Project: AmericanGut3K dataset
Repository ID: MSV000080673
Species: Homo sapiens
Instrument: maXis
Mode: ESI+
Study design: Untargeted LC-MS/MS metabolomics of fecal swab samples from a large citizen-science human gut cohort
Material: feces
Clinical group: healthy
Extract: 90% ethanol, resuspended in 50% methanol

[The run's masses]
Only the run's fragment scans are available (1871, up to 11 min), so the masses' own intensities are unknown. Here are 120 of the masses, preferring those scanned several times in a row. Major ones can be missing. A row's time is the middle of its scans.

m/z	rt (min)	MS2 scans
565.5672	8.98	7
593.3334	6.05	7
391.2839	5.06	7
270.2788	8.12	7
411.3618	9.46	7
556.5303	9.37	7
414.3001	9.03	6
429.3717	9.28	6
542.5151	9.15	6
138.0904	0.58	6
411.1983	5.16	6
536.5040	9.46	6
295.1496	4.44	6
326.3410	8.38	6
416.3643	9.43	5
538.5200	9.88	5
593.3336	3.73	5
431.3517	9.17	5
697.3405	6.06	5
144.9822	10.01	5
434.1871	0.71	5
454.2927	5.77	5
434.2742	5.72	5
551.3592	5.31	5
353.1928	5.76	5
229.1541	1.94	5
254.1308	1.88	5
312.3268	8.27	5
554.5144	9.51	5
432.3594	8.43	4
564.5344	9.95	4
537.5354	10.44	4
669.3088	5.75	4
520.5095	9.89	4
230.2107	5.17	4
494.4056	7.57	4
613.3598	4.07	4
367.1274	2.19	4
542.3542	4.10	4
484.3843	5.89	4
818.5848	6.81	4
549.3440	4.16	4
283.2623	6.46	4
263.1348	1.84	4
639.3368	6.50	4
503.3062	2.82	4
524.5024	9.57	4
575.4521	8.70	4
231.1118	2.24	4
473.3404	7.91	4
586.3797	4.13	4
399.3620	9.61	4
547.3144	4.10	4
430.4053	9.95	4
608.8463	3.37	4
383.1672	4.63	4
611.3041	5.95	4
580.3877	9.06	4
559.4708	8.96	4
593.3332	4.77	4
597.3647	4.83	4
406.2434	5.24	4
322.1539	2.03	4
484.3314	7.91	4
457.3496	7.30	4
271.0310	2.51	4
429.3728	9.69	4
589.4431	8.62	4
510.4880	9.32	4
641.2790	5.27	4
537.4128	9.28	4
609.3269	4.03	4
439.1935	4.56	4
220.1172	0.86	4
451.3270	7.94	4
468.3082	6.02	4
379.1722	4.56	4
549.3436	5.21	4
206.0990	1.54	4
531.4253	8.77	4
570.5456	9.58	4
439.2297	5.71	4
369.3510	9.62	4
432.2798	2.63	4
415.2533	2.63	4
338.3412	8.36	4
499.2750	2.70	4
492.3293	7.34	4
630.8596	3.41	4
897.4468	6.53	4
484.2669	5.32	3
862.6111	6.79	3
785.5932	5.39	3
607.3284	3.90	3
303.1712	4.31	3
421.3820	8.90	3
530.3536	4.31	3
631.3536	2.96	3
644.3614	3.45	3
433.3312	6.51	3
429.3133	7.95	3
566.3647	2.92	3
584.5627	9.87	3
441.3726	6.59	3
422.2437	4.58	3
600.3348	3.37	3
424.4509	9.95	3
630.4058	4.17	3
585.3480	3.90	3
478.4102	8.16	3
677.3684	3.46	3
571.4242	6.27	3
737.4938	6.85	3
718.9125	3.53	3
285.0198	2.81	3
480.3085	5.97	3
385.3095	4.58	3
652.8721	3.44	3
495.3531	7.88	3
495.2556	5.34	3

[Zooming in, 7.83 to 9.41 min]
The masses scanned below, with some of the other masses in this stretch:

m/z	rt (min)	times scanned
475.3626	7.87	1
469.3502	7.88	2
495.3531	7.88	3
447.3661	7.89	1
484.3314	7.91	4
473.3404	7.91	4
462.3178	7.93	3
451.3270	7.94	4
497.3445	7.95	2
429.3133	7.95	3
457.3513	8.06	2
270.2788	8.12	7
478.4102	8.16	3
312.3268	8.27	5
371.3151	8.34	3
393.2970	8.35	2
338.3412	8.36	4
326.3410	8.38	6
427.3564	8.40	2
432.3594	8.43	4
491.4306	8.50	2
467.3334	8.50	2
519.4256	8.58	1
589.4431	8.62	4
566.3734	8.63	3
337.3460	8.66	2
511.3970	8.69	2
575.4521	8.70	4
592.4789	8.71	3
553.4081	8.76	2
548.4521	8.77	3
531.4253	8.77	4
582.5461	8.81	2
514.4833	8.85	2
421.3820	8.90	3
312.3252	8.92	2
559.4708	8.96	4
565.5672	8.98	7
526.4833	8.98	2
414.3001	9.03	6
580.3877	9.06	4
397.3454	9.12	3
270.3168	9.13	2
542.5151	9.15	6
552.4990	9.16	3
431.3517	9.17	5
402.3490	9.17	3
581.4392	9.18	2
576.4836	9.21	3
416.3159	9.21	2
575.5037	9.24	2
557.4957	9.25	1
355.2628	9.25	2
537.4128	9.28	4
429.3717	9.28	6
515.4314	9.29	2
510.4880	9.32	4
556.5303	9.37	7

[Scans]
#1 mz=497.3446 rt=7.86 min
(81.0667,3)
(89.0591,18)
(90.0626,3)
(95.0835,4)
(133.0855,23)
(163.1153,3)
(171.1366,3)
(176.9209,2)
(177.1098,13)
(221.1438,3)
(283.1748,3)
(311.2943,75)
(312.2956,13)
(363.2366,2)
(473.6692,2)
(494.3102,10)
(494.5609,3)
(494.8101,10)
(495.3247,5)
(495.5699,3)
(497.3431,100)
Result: Ion formula probably C26H50NaO7+. Confidence 0.57.
Peaks: 497.3431 precursor; 311.2943 C20H39O2+ (C6H11NaO5 lost); 171.1366 C10H19O2+

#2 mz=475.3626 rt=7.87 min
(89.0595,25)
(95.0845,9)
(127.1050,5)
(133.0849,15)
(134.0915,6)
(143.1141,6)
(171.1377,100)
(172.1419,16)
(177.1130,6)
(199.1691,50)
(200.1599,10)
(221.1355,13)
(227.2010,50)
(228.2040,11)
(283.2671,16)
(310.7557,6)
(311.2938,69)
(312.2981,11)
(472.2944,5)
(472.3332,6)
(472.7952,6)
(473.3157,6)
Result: Ion formula probably C26H51O7+. This scan alone may not settle the call. Confidence 0.76.
Peaks: 311.2938 C20H39O2+ (C6H12O5 lost); 227.2010 C14H27O2+; 199.1691 C12H23O2+; 171.1377 C10H19O2+; 95.0845 C7H11+

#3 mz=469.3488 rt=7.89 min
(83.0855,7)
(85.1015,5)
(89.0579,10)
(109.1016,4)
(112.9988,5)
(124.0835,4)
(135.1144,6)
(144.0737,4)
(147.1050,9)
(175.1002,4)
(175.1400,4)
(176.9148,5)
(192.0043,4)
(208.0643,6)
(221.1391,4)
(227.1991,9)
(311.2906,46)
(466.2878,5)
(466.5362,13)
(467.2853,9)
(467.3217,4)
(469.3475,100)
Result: By mass alone: 109.1016 C8H13+, 85.1015 C6H13+, 83.0855 C6H11+. No formula scored well. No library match.

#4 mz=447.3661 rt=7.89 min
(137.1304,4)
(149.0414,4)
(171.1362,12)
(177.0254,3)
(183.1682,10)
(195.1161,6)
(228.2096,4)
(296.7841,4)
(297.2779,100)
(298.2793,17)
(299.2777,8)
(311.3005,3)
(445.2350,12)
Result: Formula candidates: C25H51O6+, score 0.15. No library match.

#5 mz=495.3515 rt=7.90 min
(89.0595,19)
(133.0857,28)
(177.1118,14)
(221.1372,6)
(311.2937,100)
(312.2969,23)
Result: Ion formula probably C24H52N2O6P+. This scan alone may not settle the call. Confidence 0.73.
Peaks: 311.2937 C20H39O2+ (C4H13N2O4P lost)

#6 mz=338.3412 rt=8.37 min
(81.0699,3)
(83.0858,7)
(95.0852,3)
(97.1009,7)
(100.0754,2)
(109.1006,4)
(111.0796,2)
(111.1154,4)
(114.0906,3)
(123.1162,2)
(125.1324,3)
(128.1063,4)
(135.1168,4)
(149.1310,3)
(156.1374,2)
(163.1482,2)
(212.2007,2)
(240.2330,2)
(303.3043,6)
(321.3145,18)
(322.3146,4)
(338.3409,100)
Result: C22H43NO, seen as [M+H]+: FA 22:1 amide. Class: fatty acid amide.
Peaks: 338.3409 precursor; 321.3145 C22H41O+ (NH3 lost); 303.3043 C22H39+ (H2O + NH3 lost); 240.2330 C15H30NO+ (C7H14 lost); 212.2007 C13H26NO+ (C9H18 lost); 163.1482 C12H19+; 156.1374 C9H18NO+ (C13H26 lost); 149.1310 C11H17+; 135.1168 C10H15+; 128.1063 C7H14NO+; 125.1324 C9H17+; 123.1162 C9H15+; 114.0906 C6H12NO+; 111.1154 C8H15+; 111.0796 C7H11O+; 109.1006 C8H13+; 100.0754 C5H10NO+; 97.1009 C7H13+; 95.0852 C7H11+; 83.0858 C6H11+; 81.0699 C6H9+

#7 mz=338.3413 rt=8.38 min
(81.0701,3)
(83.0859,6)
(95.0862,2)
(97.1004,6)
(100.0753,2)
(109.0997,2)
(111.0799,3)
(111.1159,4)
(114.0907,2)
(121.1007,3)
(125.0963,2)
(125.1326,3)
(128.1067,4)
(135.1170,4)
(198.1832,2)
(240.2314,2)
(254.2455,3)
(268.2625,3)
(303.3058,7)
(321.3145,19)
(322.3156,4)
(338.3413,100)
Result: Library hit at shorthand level: FA 22:1 amide | C22H43NO | [M+H]+. (fatty acid amide).
Peaks: 338.3413 precursor; 321.3145 C22H41O+ (NH3 lost); 303.3058 C22H39+ (H2O + NH3 lost); 268.2625 C17H34NO+ (C5H10 lost); 254.2455 C16H32NO+ (C6H12 lost); 240.2314 C15H30NO+ (C7H14 lost); 198.1832 C12H24NO+ (C10H20 lost); 135.1170 C10H15+; 128.1067 C7H14NO+; 125.1326 C9H17+; 125.0963 C8H13O+; 121.1007 C9H13+; 114.0907 C6H12NO+; 111.1159 C8H15+; 111.0799 C7H11O+; 109.0997 C8H13+; 100.0753 C5H10NO+; 97.1004 C7H13+; 95.0862 C7H11+; 83.0859 C6H11+; 81.0701 C6H9+

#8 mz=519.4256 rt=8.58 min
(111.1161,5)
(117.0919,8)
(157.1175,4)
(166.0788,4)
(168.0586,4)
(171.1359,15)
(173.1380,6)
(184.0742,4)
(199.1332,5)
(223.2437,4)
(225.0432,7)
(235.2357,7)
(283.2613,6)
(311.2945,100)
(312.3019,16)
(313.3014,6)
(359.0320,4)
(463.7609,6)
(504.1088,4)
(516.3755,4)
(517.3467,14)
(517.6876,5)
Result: By mass alone: 173.1380 C7H17N4O+, 111.1161 C8H15+. No formula scored well. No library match.

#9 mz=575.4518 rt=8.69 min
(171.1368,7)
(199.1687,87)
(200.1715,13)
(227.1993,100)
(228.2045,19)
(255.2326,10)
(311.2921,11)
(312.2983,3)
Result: Likely CCCCCCCCCCCC(=O)OCCOCCOCCOCCOCCOC(=O)CCCCCCCCC or a close isomer (C32H62O8, [M+H]+). Confidence 0.71. Likely class: Glycerolipids.
Peaks: 311.2921 C20H39O2+; 255.2326 C16H31O2+; 227.1993 C14H27O2+; 199.1687 C12H23O2+; 171.1368 C10H19O2+

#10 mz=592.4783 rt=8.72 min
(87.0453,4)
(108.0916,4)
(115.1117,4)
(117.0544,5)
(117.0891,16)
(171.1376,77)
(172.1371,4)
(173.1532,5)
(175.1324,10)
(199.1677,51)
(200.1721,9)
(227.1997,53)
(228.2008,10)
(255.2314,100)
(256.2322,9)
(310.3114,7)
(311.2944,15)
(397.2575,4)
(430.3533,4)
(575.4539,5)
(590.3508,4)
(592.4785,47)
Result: Appears at about the same time as scan 9, and the two masses fit one molecule, C32H62O8, as [M+H]+ there and [M+NH4]+ here. That would make the ion C32H66NO8+.
Peaks: 592.4785 precursor; 575.4539 C32H63O8+ (NH3 lost); 311.2944 C20H39O2+; 310.3114 C20H40NO+; 255.2314 C16H31O2+; 227.1997 C14H27O2+; 199.1677 C12H23O2+; 175.1324 C9H19O3+; 173.1532 C10H21O2+; 171.1376 C10H19O2+; 117.0544 C5H9O3+; 115.1117 C7H15O+
Candidates for C32H62O8 [M+NH4]+, with the chance of each: CCCCCCCCCCCCCC(=O)OCCOCCOCCOCCOCCOC(=O)CCCCCCC (in silico) 20%; CCCCCCCCCCCC(=O)OCCOCCOCCOCCOCCOC(=O)CCCCCCCCC 4%; other 76%

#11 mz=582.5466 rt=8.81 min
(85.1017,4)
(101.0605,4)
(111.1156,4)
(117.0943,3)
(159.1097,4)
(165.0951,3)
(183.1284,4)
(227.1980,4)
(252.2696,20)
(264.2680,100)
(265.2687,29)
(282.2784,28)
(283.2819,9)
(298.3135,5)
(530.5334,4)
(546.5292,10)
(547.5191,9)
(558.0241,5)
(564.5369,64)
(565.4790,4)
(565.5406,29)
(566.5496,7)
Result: Likely formula C36H71NO4 ([M+H]+, ion C36H72NO4+). Confidence 0.97. Likely class: Sphingolipids.
Peaks: 564.5369 C36H70NO3+ (H2O lost); 282.2784 C18H36NO+; 264.2680 C18H34N+; 111.1156 C8H15+

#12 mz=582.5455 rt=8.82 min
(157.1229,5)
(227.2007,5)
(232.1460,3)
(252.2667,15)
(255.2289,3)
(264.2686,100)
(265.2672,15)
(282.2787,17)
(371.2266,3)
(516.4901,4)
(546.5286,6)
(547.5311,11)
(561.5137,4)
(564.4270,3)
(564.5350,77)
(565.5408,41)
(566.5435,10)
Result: Likely formula C36H71NO4 ([M+H]+, ion C36H72NO4+). Confidence 0.97. Likely class: Sphingolipids.
Peaks: 564.5350 C36H70NO3+ (H2O lost); 282.2787 C18H36NO+; 264.2686 C18H34N+; 252.2667 C17H34N+; 227.2007 C14H27O2+; 157.1229 C9H17O2+

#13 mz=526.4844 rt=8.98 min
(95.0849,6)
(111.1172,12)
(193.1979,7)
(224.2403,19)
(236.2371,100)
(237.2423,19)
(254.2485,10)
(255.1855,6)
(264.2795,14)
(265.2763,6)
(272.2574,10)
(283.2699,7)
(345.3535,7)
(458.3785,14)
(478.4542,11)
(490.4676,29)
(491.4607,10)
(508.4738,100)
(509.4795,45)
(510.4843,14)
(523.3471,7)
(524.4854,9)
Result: The ion is C32H64NO4+. Confidence 1.00.
Peaks: 508.4738 C32H62NO3+ (H2O lost); 272.2574 C16H34NO2+; 254.2485 C16H32NO+; 236.2371 C16H30N+; 111.1172 C8H15+; 95.0849 C7H11+

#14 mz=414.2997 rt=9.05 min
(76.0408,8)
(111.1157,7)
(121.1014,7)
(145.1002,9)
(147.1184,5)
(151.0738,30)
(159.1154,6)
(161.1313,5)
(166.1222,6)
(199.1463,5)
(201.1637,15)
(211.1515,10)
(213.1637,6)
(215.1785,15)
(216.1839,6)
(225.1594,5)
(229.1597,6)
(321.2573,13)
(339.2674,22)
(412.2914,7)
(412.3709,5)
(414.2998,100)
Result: Glycoursodeoxycholic acid, CC(CCC(=O)NCC(=O)O)C1CCC2C3C(O)CC4CC(O)CCC4(C)C3CCC12C or a close isomer (C26H43NO5, [M+H-2H2O]+). Confidence 0.93.
Peaks: 414.2998 precursor; 339.2674 C24H35O+ (C2H5NO2 lost); 321.2573 C24H33+ (C2H7NO3 lost); 215.1785 C16H23+ (C10H17NO3 lost); 213.1637 C16H21+; 201.1637 C15H21+; 199.1463 C15H19+; 166.1222 C10H16NO+; 161.1313 C12H17+; 159.1154 C12H15+; 151.0738 C9H11O2+; 145.1002 C11H13+; 121.1014 C9H13+; 111.1157 C8H15+

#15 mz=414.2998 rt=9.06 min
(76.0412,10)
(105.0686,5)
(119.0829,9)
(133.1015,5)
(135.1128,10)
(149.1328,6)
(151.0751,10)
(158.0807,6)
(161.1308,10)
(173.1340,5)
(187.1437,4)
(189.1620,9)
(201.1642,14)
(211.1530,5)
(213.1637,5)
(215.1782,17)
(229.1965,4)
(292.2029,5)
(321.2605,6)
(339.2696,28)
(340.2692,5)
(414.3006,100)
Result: The ion is C26H40NO3+. Confidence 0.98. Likely class: Steroids and steroid derivatives.
Peaks: 414.3006 precursor; 339.2696 C24H35O+ (C2H5NO2 lost); 292.2029 C18H28O3+•; 215.1782 C16H23+ (C10H17NO3 lost); 213.1637 C16H21+; 201.1642 C15H21+; 189.1620 C14H21+; 161.1308 C12H17+; 158.0807 C7H12NO3+; 151.0751 C9H11O2+; 149.1328 C11H17+; 133.1015 C10H13+; 105.0686 C8H9+

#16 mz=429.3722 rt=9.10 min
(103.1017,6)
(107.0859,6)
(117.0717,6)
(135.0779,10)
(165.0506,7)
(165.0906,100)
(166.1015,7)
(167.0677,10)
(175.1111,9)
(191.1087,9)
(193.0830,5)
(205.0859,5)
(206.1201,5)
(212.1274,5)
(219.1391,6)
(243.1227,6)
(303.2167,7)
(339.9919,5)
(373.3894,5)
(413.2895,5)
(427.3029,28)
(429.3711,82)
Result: The ion is C29H49O2+. Confidence 0.97.
Peaks: 429.3711 precursor; 175.1111 C12H15O+; 165.0906 C10H13O2+; 107.0859 C8H11+

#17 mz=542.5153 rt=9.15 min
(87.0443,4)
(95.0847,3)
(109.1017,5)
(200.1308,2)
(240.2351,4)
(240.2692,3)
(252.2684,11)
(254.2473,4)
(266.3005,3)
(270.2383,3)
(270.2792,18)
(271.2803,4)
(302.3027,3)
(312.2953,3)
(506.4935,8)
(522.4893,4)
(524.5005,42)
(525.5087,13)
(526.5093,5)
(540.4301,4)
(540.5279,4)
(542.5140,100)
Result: Likely formula C33H67NO4 ([M+H]+, ion C33H68NO4+). Confidence 0.93. Likely class: Sphingolipids.
Peaks: 542.5140 precursor; 524.5005 C33H66NO3+ (H2O lost); 506.4935 C33H64NO2+ (2 H2O lost); 302.3027 C18H40NO2+; 270.2792 C17H36NO+; 254.2473 C16H32NO+; 252.2684 C17H34N+; 240.2692 C16H34N+; 109.1017 C8H13+; 95.0847 C7H11+; 87.0443 C4H7O2+

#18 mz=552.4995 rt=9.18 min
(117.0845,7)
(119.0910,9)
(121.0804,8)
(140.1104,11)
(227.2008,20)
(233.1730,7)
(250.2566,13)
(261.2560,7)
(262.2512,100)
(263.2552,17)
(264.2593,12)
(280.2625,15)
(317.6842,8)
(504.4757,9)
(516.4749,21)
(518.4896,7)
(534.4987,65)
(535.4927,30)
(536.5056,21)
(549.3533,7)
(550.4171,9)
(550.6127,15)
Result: The ion is C34H66NO4+. Confidence 0.95.
Peaks: 516.4749 C34H62NO2+ (2 H2O lost); 504.4757 C33H62NO2+ (CH4O2 lost); 280.2625 C18H34NO+; 262.2512 C18H32N+; 261.2560 C19H33+; 233.1730 C12H25O4+; 227.2008 C14H27O2+

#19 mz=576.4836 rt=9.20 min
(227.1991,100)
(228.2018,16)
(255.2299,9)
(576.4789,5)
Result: The ion is C32H66NO7+. This ion alone may not settle the call. Confidence 0.92.
Peaks: 576.4789 precursor; 255.2299 C16H31O2+; 227.1991 C14H27O2+

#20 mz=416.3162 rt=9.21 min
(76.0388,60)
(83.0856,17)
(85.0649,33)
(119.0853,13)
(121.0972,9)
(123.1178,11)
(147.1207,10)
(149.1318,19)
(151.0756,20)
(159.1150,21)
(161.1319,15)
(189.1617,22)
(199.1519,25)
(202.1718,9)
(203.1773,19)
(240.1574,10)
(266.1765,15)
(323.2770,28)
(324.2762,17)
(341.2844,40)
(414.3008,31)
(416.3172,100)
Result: Glycolithocholic acid, CC(CCC(=O)NCC(=O)O)C1CCC2C3CCC4CC(O)CCC4(C)C3CCC12C or a close isomer (C26H43NO4, [M+H-H2O]+). Confidence 0.93. Likely class: Steroids and steroid derivatives.
Peaks: 416.3172 precursor; 341.2844 C24H37O+ (C2H5NO2 lost); 240.1574 C13H22NO3+ (C13H20 lost); 203.1773 C15H23+; 202.1718 C15H22+•; 189.1617 C14H21+; 161.1319 C12H17+; 151.0756 C9H11O2+; 149.1318 C11H17+; 119.0853 C9H11+; 85.0649 C5H9O+; 83.0856 C6H11+; 76.0388 C2H6NO2+
Candidates, with the chance of each: Glycolithocholic acid, CC(CCC(=O)NCC(=O)O)C1CCC2C3CCC4CC(O)CCC4(C)C3CCC12C as [M+H-H2O]+ 46%; CC(CCC(=O)NCC(=O)O)C1CCC2C3C(O)CC4CCCCC4(C)C3CCC12C as [M+H-H2O]+ (in silico) 3%; CC(CCC(=O)NCC(=O)O)C1CCC2C3CCC4CC=CCC4(C)C3CCC12C as [M+H]+ (in silico) 3%; other 48%

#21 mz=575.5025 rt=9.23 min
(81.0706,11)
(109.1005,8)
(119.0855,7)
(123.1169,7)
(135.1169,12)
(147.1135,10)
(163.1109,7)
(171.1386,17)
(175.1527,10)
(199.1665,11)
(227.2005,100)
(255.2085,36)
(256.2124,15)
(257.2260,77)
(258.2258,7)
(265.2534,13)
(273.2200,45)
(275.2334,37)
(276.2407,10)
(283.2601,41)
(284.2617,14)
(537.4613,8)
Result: Ion formula probably C37H67O4+. Confidence 0.87.
Peaks: 283.2601 C18H35O2+; 273.2200 C19H29O+; 265.2534 C18H33O+; 257.2260 C19H29+; 255.2085 C19H27+; 227.2005 C14H27O2+; 171.1386 C10H19O2+; 163.1109 C11H15O+; 135.1169 C10H15+; 123.1169 C9H15+; 119.0855 C9H11+; 109.1005 C8H13+; 81.0706 C6H9+

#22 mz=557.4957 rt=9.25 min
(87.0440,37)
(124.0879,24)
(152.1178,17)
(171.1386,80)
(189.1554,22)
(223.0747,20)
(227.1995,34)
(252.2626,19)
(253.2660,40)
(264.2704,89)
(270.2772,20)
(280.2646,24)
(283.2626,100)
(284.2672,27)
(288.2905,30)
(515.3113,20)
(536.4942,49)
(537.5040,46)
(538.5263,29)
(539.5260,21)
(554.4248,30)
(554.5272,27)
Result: By mass alone: 171.1386 C10H19O2+, 87.0440 C4H7O2+. No formula scored well. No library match.

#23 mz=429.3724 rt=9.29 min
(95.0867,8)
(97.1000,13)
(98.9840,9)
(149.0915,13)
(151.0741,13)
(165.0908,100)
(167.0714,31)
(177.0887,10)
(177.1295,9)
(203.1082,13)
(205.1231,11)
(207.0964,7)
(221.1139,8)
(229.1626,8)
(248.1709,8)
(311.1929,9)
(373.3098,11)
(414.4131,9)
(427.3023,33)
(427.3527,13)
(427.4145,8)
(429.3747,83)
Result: The ion is C29H49O2+. Confidence 0.97.
Peaks: 429.3747 precursor; 373.3098 C25H41O2+ (C4H8 lost); 205.1231 C13H17O2+; 165.0908 C10H13O2+; 151.0741 C9H11O2+; 97.1000 C7H13+

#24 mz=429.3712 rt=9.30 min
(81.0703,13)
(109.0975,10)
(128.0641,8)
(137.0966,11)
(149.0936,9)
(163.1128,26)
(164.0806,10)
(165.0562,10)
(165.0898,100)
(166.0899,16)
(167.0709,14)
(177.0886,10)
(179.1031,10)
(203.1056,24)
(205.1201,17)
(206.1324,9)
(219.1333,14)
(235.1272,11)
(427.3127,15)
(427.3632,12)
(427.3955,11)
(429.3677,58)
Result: The ion is C29H49O2+. Confidence 0.98.
Peaks: 429.3677 precursor; 205.1201 C13H17O2+; 203.1056 C13H15O2+; 165.0898 C10H13O2+; 137.0966 C9H13O+; 81.0703 C6H9+

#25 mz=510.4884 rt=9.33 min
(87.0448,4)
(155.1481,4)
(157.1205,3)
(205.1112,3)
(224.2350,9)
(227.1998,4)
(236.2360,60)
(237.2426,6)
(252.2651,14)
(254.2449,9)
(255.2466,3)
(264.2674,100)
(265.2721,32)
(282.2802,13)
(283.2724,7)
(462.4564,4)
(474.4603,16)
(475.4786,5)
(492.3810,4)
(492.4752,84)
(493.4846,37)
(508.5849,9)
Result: [M+H]+ of Cer 32:1;O2, C32H63NO3 (rule-based lipid annotation).
Peaks: 492.4752 C32H62NO2+ (H2O lost); 282.2802 C18H36NO+; 264.2674 C18H34N+; 236.2360 C16H30N+; 224.2350 C15H30N+

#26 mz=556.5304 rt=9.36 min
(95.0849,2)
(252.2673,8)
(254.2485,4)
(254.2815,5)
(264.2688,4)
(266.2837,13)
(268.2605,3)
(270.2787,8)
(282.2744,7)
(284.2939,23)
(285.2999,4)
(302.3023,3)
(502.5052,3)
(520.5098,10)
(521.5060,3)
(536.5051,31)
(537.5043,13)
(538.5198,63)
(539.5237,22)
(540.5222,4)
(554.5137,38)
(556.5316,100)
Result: Likely formula C34H69NO4 ([M+H]+, ion C34H70NO4+). Confidence 0.98. Likely class: Sphingolipids.
Peaks: 556.5316 precursor; 538.5198 C34H68NO3+ (H2O lost); 520.5098 C34H66NO2+ (2 H2O lost); 302.3023 C18H40NO2+; 284.2939 C18H38NO+; 270.2787 C17H36NO+; 268.2605 C17H34NO+; 266.2837 C18H36N+; 264.2688 C18H34N+; 254.2815 C17H36N+; 254.2485 C16H32NO+; 252.2673 C17H34N+

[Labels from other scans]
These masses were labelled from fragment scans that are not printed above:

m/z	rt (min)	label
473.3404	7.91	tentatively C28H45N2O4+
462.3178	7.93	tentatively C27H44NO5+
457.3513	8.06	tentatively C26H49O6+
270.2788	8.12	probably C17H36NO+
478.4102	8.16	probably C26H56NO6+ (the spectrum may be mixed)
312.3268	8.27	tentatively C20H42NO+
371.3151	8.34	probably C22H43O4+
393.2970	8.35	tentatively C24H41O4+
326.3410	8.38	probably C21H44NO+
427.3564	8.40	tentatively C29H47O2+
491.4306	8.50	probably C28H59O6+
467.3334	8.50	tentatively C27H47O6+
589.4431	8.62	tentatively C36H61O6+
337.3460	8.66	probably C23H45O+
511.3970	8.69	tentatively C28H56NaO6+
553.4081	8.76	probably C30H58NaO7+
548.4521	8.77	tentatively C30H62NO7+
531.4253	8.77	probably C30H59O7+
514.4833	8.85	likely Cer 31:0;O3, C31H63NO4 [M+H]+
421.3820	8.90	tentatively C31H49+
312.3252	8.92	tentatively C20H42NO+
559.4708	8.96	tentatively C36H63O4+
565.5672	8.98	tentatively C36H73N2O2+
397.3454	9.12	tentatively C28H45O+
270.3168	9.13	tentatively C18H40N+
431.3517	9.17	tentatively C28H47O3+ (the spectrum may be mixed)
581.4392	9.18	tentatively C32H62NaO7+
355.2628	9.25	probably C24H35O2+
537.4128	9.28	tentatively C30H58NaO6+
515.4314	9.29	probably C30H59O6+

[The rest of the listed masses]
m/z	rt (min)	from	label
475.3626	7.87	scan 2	tentatively C26H51O7+
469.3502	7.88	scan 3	no label
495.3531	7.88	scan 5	tentatively C24H52N2O6P+
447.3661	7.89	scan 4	no label
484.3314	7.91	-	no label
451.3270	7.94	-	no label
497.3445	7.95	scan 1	tentatively C26H50NaO7+
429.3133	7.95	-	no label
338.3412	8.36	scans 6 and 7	putatively FA 22:1 amide, C22H43NO [M+H]+, usually a lab contaminant
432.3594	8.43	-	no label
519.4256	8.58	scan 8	no label
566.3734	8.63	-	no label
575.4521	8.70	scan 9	likely CCCCCCCCCCCC(=O)OCCOCCOCCOCCOCCOC(=O)CCCCCCCCC or an isomer, C32H62O8 [M+H]+, usually a lab contaminant
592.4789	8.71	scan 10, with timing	probably [M+NH4]+ of the molecule that gives 575.4521 (C32H62O8), usually a lab contaminant
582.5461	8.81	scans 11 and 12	probably C36H71NO4 [M+H]+
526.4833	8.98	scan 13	C32H64NO4+
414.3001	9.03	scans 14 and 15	Glycoursodeoxycholic acid or an isomer, C26H43NO5 [M+H-2H2O]+
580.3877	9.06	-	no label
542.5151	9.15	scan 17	probably C33H67NO4 [M+H]+
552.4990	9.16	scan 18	C34H66NO4+
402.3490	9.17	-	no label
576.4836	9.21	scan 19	probably C32H66NO7+
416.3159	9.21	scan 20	Glycolithocholic acid or an isomer, C26H43NO4 [M+H-H2O]+
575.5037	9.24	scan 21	tentatively C37H67O4+
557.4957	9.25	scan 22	no label
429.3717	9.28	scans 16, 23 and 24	C29H49O2+
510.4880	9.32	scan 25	Cer 32:1;O2, C32H63NO3 [M+H]+
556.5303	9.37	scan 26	probably C34H69NO4 [M+H]+

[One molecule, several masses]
- At 8.70 min, 2 masses probably come from one molecule, likely CCCCCCCCCCCC(=O)OCCOCCOCCOCCOCCOC(=O)CCCCCCCCC or an isomer (C32H62O8), usually a lab contaminant: 575.4521 [M+H]+ and 592.4789 [M+NH4]+.